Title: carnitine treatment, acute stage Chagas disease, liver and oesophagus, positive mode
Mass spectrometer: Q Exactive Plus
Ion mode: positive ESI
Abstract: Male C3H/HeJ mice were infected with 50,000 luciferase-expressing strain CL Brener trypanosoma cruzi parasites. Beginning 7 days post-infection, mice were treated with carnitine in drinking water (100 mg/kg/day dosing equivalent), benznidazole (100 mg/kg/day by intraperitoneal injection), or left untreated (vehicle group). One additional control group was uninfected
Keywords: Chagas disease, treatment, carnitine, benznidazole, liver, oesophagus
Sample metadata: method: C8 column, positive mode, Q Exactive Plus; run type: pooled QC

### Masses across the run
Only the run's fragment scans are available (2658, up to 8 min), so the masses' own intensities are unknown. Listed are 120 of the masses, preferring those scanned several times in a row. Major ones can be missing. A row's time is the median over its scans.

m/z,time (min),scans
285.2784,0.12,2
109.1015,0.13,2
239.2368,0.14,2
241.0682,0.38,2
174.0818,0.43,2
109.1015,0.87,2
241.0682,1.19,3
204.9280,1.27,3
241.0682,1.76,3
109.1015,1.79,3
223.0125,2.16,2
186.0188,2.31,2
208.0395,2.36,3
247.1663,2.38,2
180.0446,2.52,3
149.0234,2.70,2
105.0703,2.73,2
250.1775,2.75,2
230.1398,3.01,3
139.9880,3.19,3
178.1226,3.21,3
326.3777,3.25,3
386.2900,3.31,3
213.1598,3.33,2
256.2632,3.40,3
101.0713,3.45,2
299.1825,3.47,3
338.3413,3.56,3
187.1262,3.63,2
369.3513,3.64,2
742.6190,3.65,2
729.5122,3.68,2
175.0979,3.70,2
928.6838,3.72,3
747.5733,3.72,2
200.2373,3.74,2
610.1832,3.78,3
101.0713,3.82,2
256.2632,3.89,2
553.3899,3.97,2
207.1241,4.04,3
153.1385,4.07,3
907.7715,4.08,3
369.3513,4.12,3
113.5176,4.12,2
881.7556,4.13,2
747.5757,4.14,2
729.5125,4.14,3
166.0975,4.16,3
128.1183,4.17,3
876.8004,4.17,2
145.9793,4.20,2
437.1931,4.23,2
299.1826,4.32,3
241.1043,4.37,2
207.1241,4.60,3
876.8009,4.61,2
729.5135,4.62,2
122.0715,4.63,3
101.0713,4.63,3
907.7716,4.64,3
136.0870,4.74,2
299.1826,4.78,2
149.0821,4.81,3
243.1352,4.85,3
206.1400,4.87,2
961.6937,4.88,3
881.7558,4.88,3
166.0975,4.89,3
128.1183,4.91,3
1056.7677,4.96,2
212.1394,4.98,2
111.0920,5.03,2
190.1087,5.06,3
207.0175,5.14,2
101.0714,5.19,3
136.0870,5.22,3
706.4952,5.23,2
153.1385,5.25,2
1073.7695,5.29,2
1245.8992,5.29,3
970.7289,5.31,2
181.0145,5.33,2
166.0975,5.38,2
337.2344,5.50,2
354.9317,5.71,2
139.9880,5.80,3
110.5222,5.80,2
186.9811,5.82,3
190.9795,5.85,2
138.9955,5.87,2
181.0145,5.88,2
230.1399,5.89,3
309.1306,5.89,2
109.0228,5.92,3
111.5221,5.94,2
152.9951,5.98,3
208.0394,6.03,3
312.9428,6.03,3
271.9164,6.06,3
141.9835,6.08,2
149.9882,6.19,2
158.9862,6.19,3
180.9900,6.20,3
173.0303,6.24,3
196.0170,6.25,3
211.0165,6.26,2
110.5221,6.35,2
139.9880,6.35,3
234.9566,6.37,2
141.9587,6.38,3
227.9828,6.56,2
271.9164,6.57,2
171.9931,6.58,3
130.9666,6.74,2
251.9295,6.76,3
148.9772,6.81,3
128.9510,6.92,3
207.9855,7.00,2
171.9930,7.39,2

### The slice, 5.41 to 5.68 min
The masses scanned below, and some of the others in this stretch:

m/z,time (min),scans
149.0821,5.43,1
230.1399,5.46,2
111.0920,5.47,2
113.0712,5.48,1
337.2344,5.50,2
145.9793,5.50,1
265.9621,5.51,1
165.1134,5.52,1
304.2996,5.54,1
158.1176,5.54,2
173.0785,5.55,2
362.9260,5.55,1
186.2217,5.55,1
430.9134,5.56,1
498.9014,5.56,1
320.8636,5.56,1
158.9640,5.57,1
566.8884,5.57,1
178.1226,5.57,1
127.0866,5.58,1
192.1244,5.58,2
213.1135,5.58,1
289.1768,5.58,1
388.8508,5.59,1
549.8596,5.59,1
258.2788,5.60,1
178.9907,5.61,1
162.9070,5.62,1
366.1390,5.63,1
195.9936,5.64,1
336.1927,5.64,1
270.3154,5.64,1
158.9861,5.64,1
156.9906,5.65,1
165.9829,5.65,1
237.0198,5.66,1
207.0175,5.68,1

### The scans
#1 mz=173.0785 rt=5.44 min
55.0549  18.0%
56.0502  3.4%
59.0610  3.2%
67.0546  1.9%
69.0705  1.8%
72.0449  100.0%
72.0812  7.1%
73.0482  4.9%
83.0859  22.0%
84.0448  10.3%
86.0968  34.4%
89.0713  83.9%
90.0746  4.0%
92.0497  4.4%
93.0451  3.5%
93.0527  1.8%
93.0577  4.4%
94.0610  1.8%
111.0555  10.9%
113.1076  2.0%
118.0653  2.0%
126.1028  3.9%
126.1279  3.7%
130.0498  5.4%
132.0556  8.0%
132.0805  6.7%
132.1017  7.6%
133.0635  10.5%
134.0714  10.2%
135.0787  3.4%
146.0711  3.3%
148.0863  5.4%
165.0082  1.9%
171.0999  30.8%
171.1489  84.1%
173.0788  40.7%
Low-mass fragments fit 134.0714 C7H8N3+, 130.0498 C5H8NO3+, 111.0555 C5H7N2O+. Formula: undetermined. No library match.

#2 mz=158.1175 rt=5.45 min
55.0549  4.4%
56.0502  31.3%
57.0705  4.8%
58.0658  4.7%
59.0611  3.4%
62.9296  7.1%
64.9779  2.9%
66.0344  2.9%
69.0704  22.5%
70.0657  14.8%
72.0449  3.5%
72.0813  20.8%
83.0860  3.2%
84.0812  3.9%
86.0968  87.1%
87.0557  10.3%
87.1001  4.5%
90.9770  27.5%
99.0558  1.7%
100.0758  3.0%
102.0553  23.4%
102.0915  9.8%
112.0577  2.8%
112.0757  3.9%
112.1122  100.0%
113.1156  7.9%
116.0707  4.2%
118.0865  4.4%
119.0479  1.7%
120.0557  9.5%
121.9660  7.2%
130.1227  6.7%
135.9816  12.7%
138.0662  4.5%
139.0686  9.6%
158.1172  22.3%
C8H16NO2+; most likely C8H15NO2 as [M+H]+. No structure assigned.
Fragment ions:
m/z 55.0549 C4H7+ (loss of C4H9NO2)
m/z 56.0502 C3H6N+ (loss of C5H10O2)
m/z 57.0705 C4H9+ (loss of C4H7NO2)
m/z 58.0658 C3H8N+ (loss of C5H8O2)
m/z 69.0704 C5H9+ (loss of C3H7NO2)
m/z 70.0657 C4H8N+ (loss of C4H8O2)
m/z 72.0813 C4H10N+ (loss of C4H6O2)
m/z 86.0968 C5H12N+ (loss of C3H4O2)
m/z 102.0553 C4H8NO2+ (loss of C4H8)
m/z 102.0915 C5H12NO+ (loss of C3H4O)
m/z 112.1122 C7H14N+ (loss of CH2O2)
m/z 116.0707 C5H10NO2+ (loss of C3H6)
m/z 118.0865 C5H12NO2+ (loss of C3H4)
m/z 130.1227 C7H16NO+ (loss of CO)
m/z 158.1172 C8H16NO2+ (precursor)
Candidates for C8H15NO2 [M+H]+, with the chance of each:
12% 2-(ethenylamino)-4-methylpentanoic acid, C=CNC(CC(C)C)C(=O)O
4% 2-methyl-4-(2-methylpropyl)-1,3-oxazolidin-5-one, CC(C)CC1NC(C)OC1=O
84% something else

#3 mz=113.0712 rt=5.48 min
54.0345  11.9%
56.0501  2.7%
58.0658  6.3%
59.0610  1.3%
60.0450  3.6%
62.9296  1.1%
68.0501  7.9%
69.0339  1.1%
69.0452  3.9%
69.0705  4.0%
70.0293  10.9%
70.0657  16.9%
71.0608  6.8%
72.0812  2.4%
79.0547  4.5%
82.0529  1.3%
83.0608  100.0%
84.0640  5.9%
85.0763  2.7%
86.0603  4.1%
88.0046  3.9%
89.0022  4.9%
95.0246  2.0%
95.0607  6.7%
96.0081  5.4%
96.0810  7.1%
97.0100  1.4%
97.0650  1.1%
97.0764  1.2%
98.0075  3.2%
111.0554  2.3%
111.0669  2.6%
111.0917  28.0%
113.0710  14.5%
C5H9N2O+; most likely C5H8N2O as [M+H]+. No structure assigned.
Fragment ions:
m/z 54.0345 C3H4N+ (loss of C2H5NO)
m/z 58.0658 C3H8N+ (loss of C2HNO)
m/z 68.0501 C4H6N+ (loss of CH3NO)
m/z 70.0293 C3H4NO+ (loss of C2H5N)
m/z 70.0657 C4H8N+ (loss of HNCO)
m/z 71.0608 C3H7N2+ (loss of C2H2O)
m/z 83.0608 C4H7N2+ (loss of CH2O)
m/z 86.0603 C4H8NO+ (loss of HCN)
m/z 95.0607 C5H7N2+ (loss of H2O)
m/z 113.0710 C5H9N2O+ (precursor)
Candidates for C5H8N2O [M+H]+, with the chance of each:
5% 2H-pyrimidin-1-ylmethanol, OCN1C=CC=NC1
5% 3-(2-oxoethylamino)propanenitrile, N#CCCNCC=O
90% something else

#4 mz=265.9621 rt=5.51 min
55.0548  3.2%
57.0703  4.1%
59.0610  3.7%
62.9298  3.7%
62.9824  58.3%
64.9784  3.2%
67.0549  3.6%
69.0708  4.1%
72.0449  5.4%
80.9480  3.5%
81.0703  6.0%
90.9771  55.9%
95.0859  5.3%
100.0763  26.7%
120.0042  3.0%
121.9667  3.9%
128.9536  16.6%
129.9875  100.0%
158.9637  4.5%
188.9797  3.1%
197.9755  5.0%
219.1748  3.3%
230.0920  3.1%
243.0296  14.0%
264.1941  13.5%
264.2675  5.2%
Reads as inorganic or metal-containing ion.

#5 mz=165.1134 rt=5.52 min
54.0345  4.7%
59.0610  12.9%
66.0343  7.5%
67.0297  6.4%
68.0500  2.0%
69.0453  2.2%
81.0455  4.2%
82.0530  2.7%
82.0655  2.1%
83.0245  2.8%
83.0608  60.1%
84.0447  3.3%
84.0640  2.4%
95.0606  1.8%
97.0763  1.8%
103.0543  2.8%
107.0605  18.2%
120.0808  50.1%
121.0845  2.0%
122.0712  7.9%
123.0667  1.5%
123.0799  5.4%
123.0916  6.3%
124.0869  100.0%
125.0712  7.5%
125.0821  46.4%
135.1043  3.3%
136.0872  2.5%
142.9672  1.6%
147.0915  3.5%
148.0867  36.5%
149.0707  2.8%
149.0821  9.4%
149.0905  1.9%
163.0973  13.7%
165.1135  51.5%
Ion formula C8H13N4+; adduct and structure open.
Fragment ions:
m/z 54.0345 C3H4N+ (loss of C5H9N3)
m/z 59.0610 C2H7N2+ (loss of C6H6N2)
m/z 66.0343 C4H4N+ (loss of C4H9N3)
m/z 67.0297 C3H3N2+ (loss of C5H10N2)
m/z 81.0455 C4H5N2+ (loss of C4H8N2)
m/z 83.0608 C4H7N2+ (loss of C4H6N2)
m/z 107.0605 C6H7N2+ (loss of C2H6N2)
m/z 122.0712 C6H8N3+ (loss of C2H5N)
m/z 123.0916 C7H11N2+ (loss of CH2N2)
m/z 124.0869 C6H10N3+ (loss of C2H3N)
m/z 125.0821 C5H9N4+ (loss of C3H4)
m/z 148.0867 C8H10N3+ (loss of NH3)
m/z 149.0821 C7H9N4+ (loss of CH4)
m/z 165.1135 C8H13N4+ (precursor)

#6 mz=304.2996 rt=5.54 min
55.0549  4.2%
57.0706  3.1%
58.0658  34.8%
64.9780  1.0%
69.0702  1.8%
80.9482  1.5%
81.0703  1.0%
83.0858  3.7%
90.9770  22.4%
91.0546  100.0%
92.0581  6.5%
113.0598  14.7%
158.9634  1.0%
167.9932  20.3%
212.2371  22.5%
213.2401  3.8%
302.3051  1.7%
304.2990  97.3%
[M]+ of C21H38N; a weak lead is Benzododecinium, CCCCCCCCCCCC[N+](C)(C)Cc1ccccc1 or something close to it. Class: Benzene and substituted derivatives.
Fragment ions:
m/z 55.0549 C4H7+
m/z 58.0658 C3H8N+
m/z 91.0546 C7H7+
m/z 212.2371 C14H30N+ (loss of C7H8)
m/z 304.2990 C21H38N+ (precursor)

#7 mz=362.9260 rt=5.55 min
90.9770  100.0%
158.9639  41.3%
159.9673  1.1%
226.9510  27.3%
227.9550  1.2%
Reads as salt cluster ion.

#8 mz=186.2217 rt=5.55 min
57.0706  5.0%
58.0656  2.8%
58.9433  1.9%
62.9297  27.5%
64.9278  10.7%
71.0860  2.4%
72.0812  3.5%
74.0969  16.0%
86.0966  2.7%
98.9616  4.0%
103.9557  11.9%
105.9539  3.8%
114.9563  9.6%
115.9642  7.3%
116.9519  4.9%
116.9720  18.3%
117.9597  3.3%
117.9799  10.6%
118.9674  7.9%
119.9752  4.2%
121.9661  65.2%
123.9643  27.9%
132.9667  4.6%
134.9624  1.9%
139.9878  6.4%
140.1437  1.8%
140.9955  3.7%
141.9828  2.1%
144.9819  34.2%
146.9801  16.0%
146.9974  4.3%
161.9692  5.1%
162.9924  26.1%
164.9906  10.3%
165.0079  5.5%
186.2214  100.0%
Ion formula C12H28N+; adduct and structure open. Possibly formed in the source. Much of the strong signal is not assigned to this ion.

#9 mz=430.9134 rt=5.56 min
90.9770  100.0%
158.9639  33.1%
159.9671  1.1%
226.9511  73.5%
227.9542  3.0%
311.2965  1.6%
Reads as salt cluster ion.

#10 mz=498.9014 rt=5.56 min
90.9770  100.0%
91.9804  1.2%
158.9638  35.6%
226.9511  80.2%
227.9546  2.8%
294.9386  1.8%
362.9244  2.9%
Reads as salt cluster ion.

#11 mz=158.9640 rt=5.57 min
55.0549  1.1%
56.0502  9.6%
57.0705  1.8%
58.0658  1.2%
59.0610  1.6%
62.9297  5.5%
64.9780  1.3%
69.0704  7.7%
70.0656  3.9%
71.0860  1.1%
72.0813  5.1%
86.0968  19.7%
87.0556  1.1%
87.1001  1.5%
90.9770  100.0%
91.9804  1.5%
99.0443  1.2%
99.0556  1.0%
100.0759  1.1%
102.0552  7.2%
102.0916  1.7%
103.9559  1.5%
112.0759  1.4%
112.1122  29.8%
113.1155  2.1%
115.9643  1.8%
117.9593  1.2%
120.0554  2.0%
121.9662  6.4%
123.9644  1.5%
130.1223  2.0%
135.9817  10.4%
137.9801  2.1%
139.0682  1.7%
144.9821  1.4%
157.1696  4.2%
Formula: undetermined. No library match.

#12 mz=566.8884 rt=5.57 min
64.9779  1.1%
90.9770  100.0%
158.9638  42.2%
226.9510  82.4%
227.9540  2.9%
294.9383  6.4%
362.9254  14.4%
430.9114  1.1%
Reads as salt cluster ion.

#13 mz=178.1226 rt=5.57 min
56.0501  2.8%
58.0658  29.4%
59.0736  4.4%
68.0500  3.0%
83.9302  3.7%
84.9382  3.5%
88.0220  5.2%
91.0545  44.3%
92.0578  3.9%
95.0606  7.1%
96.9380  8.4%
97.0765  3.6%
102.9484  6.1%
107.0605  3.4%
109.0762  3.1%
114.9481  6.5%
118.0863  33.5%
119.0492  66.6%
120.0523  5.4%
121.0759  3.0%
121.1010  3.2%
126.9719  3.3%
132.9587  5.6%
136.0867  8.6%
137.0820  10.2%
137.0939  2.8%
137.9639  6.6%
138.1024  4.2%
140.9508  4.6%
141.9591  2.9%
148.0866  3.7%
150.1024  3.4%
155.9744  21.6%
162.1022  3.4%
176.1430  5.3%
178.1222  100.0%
C11H16NO+; most likely C11H15NO as [M+H]+. No structure assigned.
Fragment ions:
m/z 56.0501 C3H6N+ (loss of C8H10O)
m/z 58.0658 C3H8N+ (loss of C8H8O)
m/z 68.0500 C4H6N+ (loss of C7H10O)
m/z 91.0545 C7H7+ (loss of C4H9NO)
m/z 119.0492 C8H7O+ (loss of C3H9N)
m/z 121.1010 C9H13+ (loss of C2H3NO)
m/z 178.1222 C11H16NO+ (precursor)

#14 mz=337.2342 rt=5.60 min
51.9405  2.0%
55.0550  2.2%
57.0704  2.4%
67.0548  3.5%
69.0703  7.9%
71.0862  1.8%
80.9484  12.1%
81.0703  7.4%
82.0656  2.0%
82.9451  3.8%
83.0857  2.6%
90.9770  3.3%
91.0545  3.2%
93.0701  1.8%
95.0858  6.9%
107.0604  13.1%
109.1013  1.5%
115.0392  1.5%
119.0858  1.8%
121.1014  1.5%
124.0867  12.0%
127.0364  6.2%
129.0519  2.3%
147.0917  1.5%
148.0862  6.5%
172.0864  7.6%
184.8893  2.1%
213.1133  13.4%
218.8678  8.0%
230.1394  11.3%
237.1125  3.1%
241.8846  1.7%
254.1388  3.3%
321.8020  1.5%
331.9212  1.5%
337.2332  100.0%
Ion formula probably C18H34NaO4+. This spectrum alone may not be enough to confirm it.

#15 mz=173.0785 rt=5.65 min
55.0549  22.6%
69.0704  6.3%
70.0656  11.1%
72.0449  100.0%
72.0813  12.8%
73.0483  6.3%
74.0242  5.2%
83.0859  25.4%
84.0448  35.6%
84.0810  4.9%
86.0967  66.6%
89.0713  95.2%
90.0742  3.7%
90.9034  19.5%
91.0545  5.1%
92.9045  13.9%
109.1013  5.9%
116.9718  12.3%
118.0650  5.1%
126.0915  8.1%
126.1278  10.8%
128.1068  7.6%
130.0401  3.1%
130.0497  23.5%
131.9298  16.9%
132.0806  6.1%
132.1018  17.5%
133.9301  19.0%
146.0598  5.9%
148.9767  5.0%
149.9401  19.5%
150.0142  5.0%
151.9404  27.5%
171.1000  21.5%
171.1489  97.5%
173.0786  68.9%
Low-mass fragments fit 130.0497 C5H8NO3+, 70.0656 C4H8N+. Formula: undetermined. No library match.

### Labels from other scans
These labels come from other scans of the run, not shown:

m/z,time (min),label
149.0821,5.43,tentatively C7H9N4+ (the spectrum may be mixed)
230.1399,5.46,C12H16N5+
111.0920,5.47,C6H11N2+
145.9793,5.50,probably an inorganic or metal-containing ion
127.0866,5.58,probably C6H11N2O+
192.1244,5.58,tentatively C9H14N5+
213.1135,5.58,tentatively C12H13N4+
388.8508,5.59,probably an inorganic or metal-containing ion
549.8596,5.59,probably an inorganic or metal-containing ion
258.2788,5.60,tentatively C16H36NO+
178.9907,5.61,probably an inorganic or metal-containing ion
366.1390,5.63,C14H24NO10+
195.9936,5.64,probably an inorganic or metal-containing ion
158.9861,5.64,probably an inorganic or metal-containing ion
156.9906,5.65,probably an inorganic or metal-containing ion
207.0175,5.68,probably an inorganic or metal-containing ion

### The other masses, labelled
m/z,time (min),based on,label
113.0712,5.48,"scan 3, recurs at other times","probably C5H8N2O [M+H]+ (perhaps background, or a peak's tail)"
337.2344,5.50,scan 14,tentatively C18H34NaO4+
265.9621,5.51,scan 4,probably an inorganic or metal-containing ion
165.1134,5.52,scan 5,C8H13N4+
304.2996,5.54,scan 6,"tentatively Benzododecinium or an isomer, C21H38N [M]+, usually a lab contaminant"
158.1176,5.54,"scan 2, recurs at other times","probably C8H15NO2 [M+H]+ (perhaps background, or a peak's tail)"
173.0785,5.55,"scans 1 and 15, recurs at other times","unknown (perhaps background, or a peak's tail)"
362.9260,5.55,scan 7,probably a salt cluster ion
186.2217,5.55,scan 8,probably C12H28N+ (the spectrum may be mixed)
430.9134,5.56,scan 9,probably a salt cluster ion
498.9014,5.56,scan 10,probably a salt cluster ion
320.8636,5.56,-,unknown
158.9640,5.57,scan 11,unknown
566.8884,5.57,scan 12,probably a salt cluster ion
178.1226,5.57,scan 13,probably C11H15NO [M+H]+
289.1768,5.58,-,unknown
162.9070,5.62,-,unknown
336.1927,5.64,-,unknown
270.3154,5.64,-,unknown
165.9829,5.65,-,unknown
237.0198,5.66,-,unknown